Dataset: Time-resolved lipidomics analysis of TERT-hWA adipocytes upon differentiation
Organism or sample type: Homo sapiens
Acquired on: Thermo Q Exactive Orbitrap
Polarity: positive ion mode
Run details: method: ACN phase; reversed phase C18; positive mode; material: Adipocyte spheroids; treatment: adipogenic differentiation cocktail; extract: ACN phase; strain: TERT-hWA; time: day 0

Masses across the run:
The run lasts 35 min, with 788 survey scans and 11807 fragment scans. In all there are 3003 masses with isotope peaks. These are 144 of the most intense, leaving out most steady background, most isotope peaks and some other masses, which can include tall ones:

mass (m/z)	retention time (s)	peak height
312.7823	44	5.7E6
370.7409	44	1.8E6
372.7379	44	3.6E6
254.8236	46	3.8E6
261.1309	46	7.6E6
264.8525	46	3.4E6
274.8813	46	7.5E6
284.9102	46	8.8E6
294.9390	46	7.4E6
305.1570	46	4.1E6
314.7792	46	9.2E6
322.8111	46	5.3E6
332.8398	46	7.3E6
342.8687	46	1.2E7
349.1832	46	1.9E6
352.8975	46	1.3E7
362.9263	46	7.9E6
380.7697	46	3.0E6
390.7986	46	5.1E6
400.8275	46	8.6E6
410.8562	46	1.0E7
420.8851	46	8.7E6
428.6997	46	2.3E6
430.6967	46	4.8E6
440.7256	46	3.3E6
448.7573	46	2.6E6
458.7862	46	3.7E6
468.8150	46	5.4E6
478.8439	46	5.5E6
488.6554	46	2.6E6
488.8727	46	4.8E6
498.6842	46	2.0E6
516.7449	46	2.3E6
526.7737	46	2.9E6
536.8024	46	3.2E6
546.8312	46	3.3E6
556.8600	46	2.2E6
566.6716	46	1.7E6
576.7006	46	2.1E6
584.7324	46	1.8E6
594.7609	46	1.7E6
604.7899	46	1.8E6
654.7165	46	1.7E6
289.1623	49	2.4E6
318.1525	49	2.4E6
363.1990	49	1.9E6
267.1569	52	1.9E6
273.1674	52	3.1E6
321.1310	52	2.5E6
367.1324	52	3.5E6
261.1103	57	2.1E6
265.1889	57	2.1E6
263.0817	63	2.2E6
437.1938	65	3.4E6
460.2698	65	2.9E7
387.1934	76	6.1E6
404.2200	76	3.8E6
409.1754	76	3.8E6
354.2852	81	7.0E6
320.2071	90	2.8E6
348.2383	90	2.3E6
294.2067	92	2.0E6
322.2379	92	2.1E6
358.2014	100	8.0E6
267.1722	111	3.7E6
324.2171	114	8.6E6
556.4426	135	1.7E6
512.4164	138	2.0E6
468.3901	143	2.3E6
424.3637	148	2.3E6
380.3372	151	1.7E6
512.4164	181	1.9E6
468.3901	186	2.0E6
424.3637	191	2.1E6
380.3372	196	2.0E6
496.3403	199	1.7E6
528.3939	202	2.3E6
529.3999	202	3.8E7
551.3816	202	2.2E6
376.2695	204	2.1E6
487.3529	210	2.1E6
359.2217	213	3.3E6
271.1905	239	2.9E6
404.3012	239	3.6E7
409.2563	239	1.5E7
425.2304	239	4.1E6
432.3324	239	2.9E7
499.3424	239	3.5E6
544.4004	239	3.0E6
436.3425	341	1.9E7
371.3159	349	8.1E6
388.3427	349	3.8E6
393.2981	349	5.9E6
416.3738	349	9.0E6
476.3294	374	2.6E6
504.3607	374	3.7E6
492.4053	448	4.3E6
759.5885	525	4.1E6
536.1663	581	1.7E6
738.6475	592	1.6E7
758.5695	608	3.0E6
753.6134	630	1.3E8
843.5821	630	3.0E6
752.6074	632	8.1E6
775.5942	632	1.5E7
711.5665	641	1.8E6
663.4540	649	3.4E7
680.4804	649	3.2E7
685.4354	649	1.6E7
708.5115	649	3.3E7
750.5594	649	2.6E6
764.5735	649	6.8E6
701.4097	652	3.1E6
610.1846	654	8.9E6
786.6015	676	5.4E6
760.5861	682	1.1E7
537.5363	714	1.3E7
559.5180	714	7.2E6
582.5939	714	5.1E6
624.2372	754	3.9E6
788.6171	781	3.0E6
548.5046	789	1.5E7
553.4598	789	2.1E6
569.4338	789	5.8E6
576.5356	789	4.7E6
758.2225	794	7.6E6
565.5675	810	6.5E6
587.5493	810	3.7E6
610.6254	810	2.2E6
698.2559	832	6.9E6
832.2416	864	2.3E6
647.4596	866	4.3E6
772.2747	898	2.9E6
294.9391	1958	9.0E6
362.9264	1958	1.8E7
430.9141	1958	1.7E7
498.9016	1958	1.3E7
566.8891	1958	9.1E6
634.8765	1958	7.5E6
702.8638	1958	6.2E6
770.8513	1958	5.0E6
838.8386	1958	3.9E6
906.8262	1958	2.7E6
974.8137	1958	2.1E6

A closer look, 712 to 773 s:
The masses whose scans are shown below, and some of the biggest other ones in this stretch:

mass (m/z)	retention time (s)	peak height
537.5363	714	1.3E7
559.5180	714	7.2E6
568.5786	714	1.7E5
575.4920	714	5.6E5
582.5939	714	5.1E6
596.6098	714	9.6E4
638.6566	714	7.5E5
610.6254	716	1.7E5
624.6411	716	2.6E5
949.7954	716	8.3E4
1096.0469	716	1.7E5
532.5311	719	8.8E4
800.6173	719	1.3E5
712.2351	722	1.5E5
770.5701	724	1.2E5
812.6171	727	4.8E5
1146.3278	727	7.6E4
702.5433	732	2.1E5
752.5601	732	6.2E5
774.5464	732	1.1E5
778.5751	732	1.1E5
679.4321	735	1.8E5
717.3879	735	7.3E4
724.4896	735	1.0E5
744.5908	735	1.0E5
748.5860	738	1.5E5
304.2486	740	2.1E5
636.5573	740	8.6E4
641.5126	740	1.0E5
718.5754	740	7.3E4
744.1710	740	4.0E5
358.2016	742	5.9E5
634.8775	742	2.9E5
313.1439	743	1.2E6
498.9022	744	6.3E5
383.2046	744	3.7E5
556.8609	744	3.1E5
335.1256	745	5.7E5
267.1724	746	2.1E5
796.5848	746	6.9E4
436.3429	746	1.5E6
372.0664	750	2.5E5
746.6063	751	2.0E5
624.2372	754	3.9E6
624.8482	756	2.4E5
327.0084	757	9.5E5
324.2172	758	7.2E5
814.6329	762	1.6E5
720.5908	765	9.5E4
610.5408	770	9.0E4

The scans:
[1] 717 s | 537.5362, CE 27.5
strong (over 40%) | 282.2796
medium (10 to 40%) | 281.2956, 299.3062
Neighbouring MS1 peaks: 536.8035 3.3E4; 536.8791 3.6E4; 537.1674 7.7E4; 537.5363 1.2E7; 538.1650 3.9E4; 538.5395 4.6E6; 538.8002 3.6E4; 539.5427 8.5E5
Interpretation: Likely N-[2-(hexadecanoylamino)ethyl]hexadecanamide, CCCCCCCCCCCCCCCC(=O)NCCNC(=O)CCCCCCCCCCCCCCC or a close isomer (C34H68N2O2, [M+H]+). Likely class: Fatty Acyls.
Annotated peaks:
- m/z 281.2956 C18H37N2+
- m/z 282.2796 C18H36NO+
- m/z 299.3062 C18H39N2O+

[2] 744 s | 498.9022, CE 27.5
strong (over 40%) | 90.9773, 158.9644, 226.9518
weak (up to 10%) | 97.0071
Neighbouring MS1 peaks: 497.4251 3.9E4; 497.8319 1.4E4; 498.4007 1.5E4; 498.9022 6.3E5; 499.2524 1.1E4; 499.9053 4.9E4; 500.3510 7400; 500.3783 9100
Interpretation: Reads as salt cluster ion.

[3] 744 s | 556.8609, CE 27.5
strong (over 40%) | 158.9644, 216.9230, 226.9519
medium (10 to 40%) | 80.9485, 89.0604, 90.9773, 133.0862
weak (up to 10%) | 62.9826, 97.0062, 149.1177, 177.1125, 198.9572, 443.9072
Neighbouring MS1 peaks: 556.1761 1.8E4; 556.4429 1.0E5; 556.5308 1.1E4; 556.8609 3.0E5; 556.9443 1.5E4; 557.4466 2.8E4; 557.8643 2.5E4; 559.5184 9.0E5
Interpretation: Reads as inorganic or metal-containing ion.

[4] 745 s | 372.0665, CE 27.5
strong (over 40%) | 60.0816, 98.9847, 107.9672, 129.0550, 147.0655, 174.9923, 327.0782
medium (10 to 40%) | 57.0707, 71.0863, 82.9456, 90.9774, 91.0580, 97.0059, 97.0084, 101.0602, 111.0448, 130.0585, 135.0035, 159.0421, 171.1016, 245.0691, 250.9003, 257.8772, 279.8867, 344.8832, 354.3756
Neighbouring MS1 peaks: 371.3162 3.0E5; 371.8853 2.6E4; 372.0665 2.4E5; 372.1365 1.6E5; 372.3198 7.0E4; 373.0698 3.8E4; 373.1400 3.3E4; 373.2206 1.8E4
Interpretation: Low-mass fragments fit 171.1016 C9H15O3+, 147.0655 C6H11O4+, 129.0550 C6H9O3+, 111.0448 C6H7O2+, 101.0602 C5H9O2+. Formula candidates: C15H19NO6PS+ 0.13. The spectrum may be mixed.

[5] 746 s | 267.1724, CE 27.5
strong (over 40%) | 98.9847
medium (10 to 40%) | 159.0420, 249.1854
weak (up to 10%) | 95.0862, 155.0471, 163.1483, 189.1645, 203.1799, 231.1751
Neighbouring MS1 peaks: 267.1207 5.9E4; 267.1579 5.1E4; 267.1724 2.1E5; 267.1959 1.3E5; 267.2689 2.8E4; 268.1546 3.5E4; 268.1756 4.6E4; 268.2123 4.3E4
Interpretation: Likely Tributyl phosphate, CCCCOP(=O)(OCCCC)OCCCC or a close isomer (C12H27O4P, [M+H]+). The spectrum may be mixed.
Structure candidates for C12H27O4P [M+H]+, most likely first:
- Tributyl phosphate, CCCCOP(=O)(OCCCC)OCCCC: 38%
- Triisobutyl phosphate, CC(C)COP(=O)(OCC(C)C)OCC(C)C: 4%
- not listed: 58%
Annotated peaks:
- m/z 95.0862 C7H11+
- m/z 98.9847 H4O4P+
- m/z 155.0471 C4H12O4P+
- m/z 163.1483 C12H19+

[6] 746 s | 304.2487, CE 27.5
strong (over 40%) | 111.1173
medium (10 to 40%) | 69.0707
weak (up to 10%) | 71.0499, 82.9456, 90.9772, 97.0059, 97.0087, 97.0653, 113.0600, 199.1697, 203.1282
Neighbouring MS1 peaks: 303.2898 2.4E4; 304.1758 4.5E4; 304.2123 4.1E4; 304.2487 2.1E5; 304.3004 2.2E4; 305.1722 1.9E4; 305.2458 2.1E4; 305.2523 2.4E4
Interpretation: [M+NH4]+ of C16H30O4, probably 2,2,4-Trimethyl-1,3-pentadienol diisobutyrate, CC(C)C(=O)OCC(C)(C)C(OC(=O)C(C)C)C(C)C.
Structure candidates for C16H30O4 [M+NH4]+, most likely first:
- 2,2,4-Trimethyl-1,3-pentadienol diisobutyrate, CC(C)C(=O)OCC(C)(C)C(OC(=O)C(C)C)C(C)C: 86%
- (3-butanoyloxy-2,2,4-trimethylpentyl) butanoate, CCCC(=O)OCC(C)(C)C(OC(=O)CCC)C(C)C: 4%
- not listed: 10%
Annotated peaks:
- m/z 69.0707 C5H9+
- m/z 71.0499 C4H7O+ (piece *C(=O)C(C)C)
- m/z 97.0653 C6H9O+
- m/z 111.1173 C8H15+
- m/z 113.0600 C6H9O2+
- m/z 199.1697 C12H23O2+
- m/z 203.1282 C10H19O4+

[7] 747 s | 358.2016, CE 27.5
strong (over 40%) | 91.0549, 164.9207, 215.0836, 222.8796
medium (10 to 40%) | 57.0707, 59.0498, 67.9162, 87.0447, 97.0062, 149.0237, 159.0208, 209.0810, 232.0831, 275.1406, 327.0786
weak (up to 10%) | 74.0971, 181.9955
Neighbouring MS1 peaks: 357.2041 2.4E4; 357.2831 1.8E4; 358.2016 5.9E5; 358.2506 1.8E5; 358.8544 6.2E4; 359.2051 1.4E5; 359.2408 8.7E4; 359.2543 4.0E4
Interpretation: Tentative composition C21H28NO4+. A better scan would help confirm this. Some main peaks are unassigned, so the spectrum may be mixed.

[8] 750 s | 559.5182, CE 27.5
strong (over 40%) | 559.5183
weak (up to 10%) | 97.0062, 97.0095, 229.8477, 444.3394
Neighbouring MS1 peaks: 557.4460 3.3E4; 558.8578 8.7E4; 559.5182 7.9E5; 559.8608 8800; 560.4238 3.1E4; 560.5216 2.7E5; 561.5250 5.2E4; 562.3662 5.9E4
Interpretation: This mass peaks at the same time as that of scan 1, and the two masses fit one molecule, C34H68N2O2, as [M+H]+ there and [M+Na]+ here. The ion is then C34H68N2NaO2+.

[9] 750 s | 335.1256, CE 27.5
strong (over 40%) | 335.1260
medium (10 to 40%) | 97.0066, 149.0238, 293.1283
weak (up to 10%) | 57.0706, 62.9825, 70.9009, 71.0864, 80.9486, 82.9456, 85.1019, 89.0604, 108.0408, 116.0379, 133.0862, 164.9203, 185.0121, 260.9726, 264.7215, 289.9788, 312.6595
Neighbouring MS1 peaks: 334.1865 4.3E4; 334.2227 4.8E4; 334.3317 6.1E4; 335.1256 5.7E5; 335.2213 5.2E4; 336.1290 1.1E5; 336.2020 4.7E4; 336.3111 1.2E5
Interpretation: The ion is C19H20NaO4+. This ion alone may not settle the call.

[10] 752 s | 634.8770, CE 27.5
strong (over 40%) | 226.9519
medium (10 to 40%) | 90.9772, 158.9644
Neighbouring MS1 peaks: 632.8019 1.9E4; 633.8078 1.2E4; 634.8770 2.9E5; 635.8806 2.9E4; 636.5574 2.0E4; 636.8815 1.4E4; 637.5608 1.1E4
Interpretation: Reads as salt cluster ion.

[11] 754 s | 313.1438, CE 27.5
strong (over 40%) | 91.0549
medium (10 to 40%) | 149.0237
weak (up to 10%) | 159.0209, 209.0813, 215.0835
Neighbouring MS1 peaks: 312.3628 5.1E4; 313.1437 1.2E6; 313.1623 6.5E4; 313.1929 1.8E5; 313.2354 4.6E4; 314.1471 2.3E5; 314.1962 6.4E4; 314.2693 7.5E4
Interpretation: Likely Benzyl butyl phthalate, CCCCOC(=O)c1ccccc1C(=O)OCc1ccccc1 or a close isomer (C19H20O4, [M+H]+).
Annotated peaks:
- m/z 91.0549 C7H7+
- m/z 149.0237 C8H5O3+
- m/z 209.0813 C11H13O4+

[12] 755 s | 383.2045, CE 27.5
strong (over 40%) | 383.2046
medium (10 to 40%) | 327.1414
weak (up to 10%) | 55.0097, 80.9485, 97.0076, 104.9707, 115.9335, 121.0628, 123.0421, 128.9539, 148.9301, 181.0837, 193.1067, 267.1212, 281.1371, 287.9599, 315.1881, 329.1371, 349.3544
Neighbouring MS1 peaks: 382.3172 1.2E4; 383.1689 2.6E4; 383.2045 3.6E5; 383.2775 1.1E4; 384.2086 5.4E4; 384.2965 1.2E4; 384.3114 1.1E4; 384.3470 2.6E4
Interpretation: [M+Na]+ of C18H32O7; best candidate, uncertain: Tributyl citrate, CCCCOC(=O)CC(O)(CC(=O)OCCCC)C(=O)OCCCC. A better scan would help confirm this.
Structure candidates for C18H32O7 [M+Na]+, most likely first:
- Tributyl citrate, CCCCOC(=O)CC(O)(CC(=O)OCCCC)C(=O)OCCCC: 63%
- tris(2-methylpropyl) 2-hydroxypropane-1,2,3-tricarboxylate, CC(C)COC(=O)CC(O)(CC(=O)OCC(C)C)C(=O)OCC(C)C: 14%
- CCCCOC(=O)CC(CCCC)(OCC(=O)O)C(=O)OCCCC: 3%
- not listed: 20%
Annotated peaks:
- m/z 121.0628 C6H10NaO+
- m/z 123.0421 C5H8NaO2+
- m/z 181.0837 C8H14NaO3+
- m/z 193.1067 C8H17O5+
- m/z 267.1212 C12H20NaO5+
- m/z 281.1371 C13H22NaO5+
- m/z 327.1414 C14H24NaO7+ (loss of C4H8)
- m/z 383.2046 C18H32NaO7+ (precursor)

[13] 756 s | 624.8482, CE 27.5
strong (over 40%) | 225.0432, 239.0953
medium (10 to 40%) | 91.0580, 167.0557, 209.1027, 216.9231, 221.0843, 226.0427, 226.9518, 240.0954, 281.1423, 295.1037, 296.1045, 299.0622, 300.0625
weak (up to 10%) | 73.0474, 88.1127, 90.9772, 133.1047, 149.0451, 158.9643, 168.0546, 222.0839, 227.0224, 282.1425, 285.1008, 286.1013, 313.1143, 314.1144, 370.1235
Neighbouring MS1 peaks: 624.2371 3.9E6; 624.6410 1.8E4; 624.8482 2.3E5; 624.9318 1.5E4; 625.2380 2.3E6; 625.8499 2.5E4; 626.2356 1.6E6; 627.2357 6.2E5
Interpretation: Reads as inorganic or metal-containing ion. A better scan would help confirm this. The spectrum may be mixed.

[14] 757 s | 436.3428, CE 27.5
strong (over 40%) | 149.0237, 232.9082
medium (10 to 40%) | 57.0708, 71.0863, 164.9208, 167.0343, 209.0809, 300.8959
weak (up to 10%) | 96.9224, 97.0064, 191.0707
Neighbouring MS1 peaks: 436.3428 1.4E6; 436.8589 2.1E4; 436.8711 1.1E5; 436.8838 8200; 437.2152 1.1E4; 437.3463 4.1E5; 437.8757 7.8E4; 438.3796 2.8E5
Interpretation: Tentatively Diisononyl phthalate, CC(C)CCCCCCOC(=O)c1ccccc1C(=O)OCCCCCCC(C)C or a related isomer (C26H42O4, [M+NH4]+).
Structure candidates for C26H42O4 [M+NH4]+, most likely first:
- Diisononyl phthalate, CC(C)CCCCCCOC(=O)c1ccccc1C(=O)OCCCCCCC(C)C: 27%
- 3-O-pentadecyl 1-O-propyl benzene-1,3-dicarboxylate, CCCCCCCCCCCCCCCOC(=O)c1cccc(C(=O)OCCC)c1: 3%
- Dinonyl phthalate, CCCCCCCCCOC(=O)c1ccccc1C(=O)OCCCCCCCCC: 3%
- Octyl decyl phthalate, CCCCCCCCCCOC(=O)c1ccccc1C(=O)OCCCCCCCC: 3%
- not listed: 64%
Annotated peaks:
- m/z 57.0708 C4H9+
- m/z 71.0863 C5H11+
- m/z 149.0237 C8H5O3+
- m/z 167.0343 C8H7O4+
- m/z 191.0707 C11H11O3+
- m/z 209.0809 C11H13O4+

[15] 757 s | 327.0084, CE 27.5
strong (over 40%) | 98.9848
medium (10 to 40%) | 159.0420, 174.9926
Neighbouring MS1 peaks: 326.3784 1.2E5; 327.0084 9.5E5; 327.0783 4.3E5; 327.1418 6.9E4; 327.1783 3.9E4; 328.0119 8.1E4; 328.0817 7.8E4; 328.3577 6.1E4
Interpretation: Tentative composition C9H19Cl3O4P+.

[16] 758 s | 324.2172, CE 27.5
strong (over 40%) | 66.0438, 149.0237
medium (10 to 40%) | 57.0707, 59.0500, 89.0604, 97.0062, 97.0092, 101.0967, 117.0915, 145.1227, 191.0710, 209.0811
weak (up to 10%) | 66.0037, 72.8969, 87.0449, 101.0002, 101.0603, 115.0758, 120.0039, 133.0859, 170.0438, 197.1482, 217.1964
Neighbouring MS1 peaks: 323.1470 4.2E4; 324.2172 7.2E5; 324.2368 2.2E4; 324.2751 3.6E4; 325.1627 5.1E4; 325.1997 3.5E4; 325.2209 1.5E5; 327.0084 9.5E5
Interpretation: C18H30NO4+; most likely C18H26O4 as [M+NH4]+. No structure assigned. A better scan would help confirm this.
Annotated peaks:
- m/z 57.0707 C4H9+
- m/z 59.0500 C3H7O+
- m/z 87.0449 C4H7O2+
- m/z 101.0603 C5H9O2+
- m/z 101.0967 C6H13O+
- m/z 115.0758 C6H11O2+
- m/z 117.0915 C6H13O2+
- m/z 145.1227 C8H17O2+
- m/z 149.0237 C8H5O3+
- m/z 209.0811 C11H13O4+
- m/z 217.1964 C16H25+

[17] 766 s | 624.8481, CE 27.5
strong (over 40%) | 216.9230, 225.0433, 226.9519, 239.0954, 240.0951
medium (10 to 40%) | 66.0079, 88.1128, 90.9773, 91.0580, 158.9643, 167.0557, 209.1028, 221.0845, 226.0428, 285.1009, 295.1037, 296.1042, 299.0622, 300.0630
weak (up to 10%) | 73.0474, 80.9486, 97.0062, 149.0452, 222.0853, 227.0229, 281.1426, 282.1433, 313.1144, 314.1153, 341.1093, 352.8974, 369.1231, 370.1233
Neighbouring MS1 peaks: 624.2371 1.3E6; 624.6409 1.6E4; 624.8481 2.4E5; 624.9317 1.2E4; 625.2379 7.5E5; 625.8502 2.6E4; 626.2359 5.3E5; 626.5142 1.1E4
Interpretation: Reads as inorganic or metal-containing ion. The spectrum may be mixed.

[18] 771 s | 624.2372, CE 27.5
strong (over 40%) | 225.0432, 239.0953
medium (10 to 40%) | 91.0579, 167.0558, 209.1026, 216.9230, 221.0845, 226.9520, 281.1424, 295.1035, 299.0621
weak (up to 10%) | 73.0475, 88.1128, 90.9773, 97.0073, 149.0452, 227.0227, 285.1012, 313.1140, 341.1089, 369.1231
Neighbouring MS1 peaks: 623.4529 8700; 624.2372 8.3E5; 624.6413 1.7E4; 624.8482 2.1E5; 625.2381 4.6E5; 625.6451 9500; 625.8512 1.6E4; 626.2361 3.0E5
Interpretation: Reads as siloxane background ion.

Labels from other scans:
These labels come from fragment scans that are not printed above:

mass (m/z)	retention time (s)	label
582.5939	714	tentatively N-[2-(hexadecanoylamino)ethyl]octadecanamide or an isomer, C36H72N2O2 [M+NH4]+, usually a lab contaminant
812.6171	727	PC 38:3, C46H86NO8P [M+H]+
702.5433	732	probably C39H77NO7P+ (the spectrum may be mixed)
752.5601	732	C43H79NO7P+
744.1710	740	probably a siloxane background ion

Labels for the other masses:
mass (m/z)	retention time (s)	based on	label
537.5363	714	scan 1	likely N-[2-(hexadecanoylamino)ethyl]hexadecanamide or an isomer, C34H68N2O2 [M+H]+, usually a lab contaminant
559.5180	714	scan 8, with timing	probably [M+Na]+ of the molecule that gives 537.5363 (likely N-[2-(hexadecanoylamino)ethyl]hexadecanamide or an isomer), usually a lab contaminant
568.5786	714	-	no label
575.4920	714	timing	probably [M+K]+ of the molecule that gives 537.5363 (likely N-[2-(hexadecanoylamino)ethyl]hexadecanamide or an isomer), usually a lab contaminant
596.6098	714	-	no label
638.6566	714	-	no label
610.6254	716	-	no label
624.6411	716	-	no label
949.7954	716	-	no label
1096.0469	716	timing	probably [2M+Na]+ of the molecule that gives 537.5363 (likely N-[2-(hexadecanoylamino)ethyl]hexadecanamide or an isomer), usually a lab contaminant
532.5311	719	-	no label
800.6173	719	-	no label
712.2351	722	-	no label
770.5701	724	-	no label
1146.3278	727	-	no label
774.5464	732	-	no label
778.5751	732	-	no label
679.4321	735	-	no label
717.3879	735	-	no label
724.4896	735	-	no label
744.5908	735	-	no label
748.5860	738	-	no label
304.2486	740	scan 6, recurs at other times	likely 2,2,4-Trimethyl-1,3-pentadienol diisobutyrate, C16H30O4 [M+NH4]+, usually a lab contaminant (perhaps background, or a peak's tail)
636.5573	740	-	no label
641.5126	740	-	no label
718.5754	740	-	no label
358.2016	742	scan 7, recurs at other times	tentatively C21H28NO4+ (the spectrum may be mixed) (perhaps background, or a peak's tail)
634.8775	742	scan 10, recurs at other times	probably a salt cluster ion (perhaps background, or a peak's tail)
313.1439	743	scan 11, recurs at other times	likely Benzyl butyl phthalate or an isomer, C19H20O4 [M+H]+, usually a lab contaminant (perhaps background, or a peak's tail)
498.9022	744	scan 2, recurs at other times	probably a salt cluster ion (perhaps background, or a peak's tail)
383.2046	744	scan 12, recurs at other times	tentatively Tributyl citrate, C18H32O7 [M+Na]+, usually a lab contaminant (perhaps background, or a peak's tail)
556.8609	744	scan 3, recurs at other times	probably an inorganic or metal-containing ion (perhaps background, or a peak's tail)
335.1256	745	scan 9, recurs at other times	probably C19H20NaO4+ (perhaps background, or a peak's tail)
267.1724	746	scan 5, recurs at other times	likely Tributyl phosphate or an isomer, C12H27O4P [M+H]+ (the spectrum may be mixed), usually a lab contaminant (perhaps background, or a peak's tail)
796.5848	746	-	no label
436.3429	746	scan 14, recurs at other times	tentatively Diisononyl phthalate or an isomer, C26H42O4 [M+NH4]+, usually a lab contaminant (perhaps background, or a peak's tail)
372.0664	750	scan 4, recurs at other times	no label (perhaps background, or a peak's tail)
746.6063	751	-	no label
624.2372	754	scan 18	probably a siloxane background ion
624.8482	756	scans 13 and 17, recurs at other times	probably an inorganic or metal-containing ion (perhaps background, or a peak's tail)
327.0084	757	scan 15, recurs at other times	tentatively C9H19Cl3O4P+ (perhaps background, or a peak's tail)
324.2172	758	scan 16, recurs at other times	probably C18H26O4 [M+NH4]+ (perhaps background, or a peak's tail)
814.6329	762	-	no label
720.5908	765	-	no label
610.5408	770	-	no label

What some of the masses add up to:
- At 714 s, 4 masses probably come from one molecule, likely N-[2-(hexadecanoylamino)ethyl]hexadecanamide or an isomer (C34H68N2O2), usually a lab contaminant: 537.5363 [M+H]+, 559.5180 [M+Na]+, 575.4920 [M+K]+ and 1096.0469 [2M+Na]+.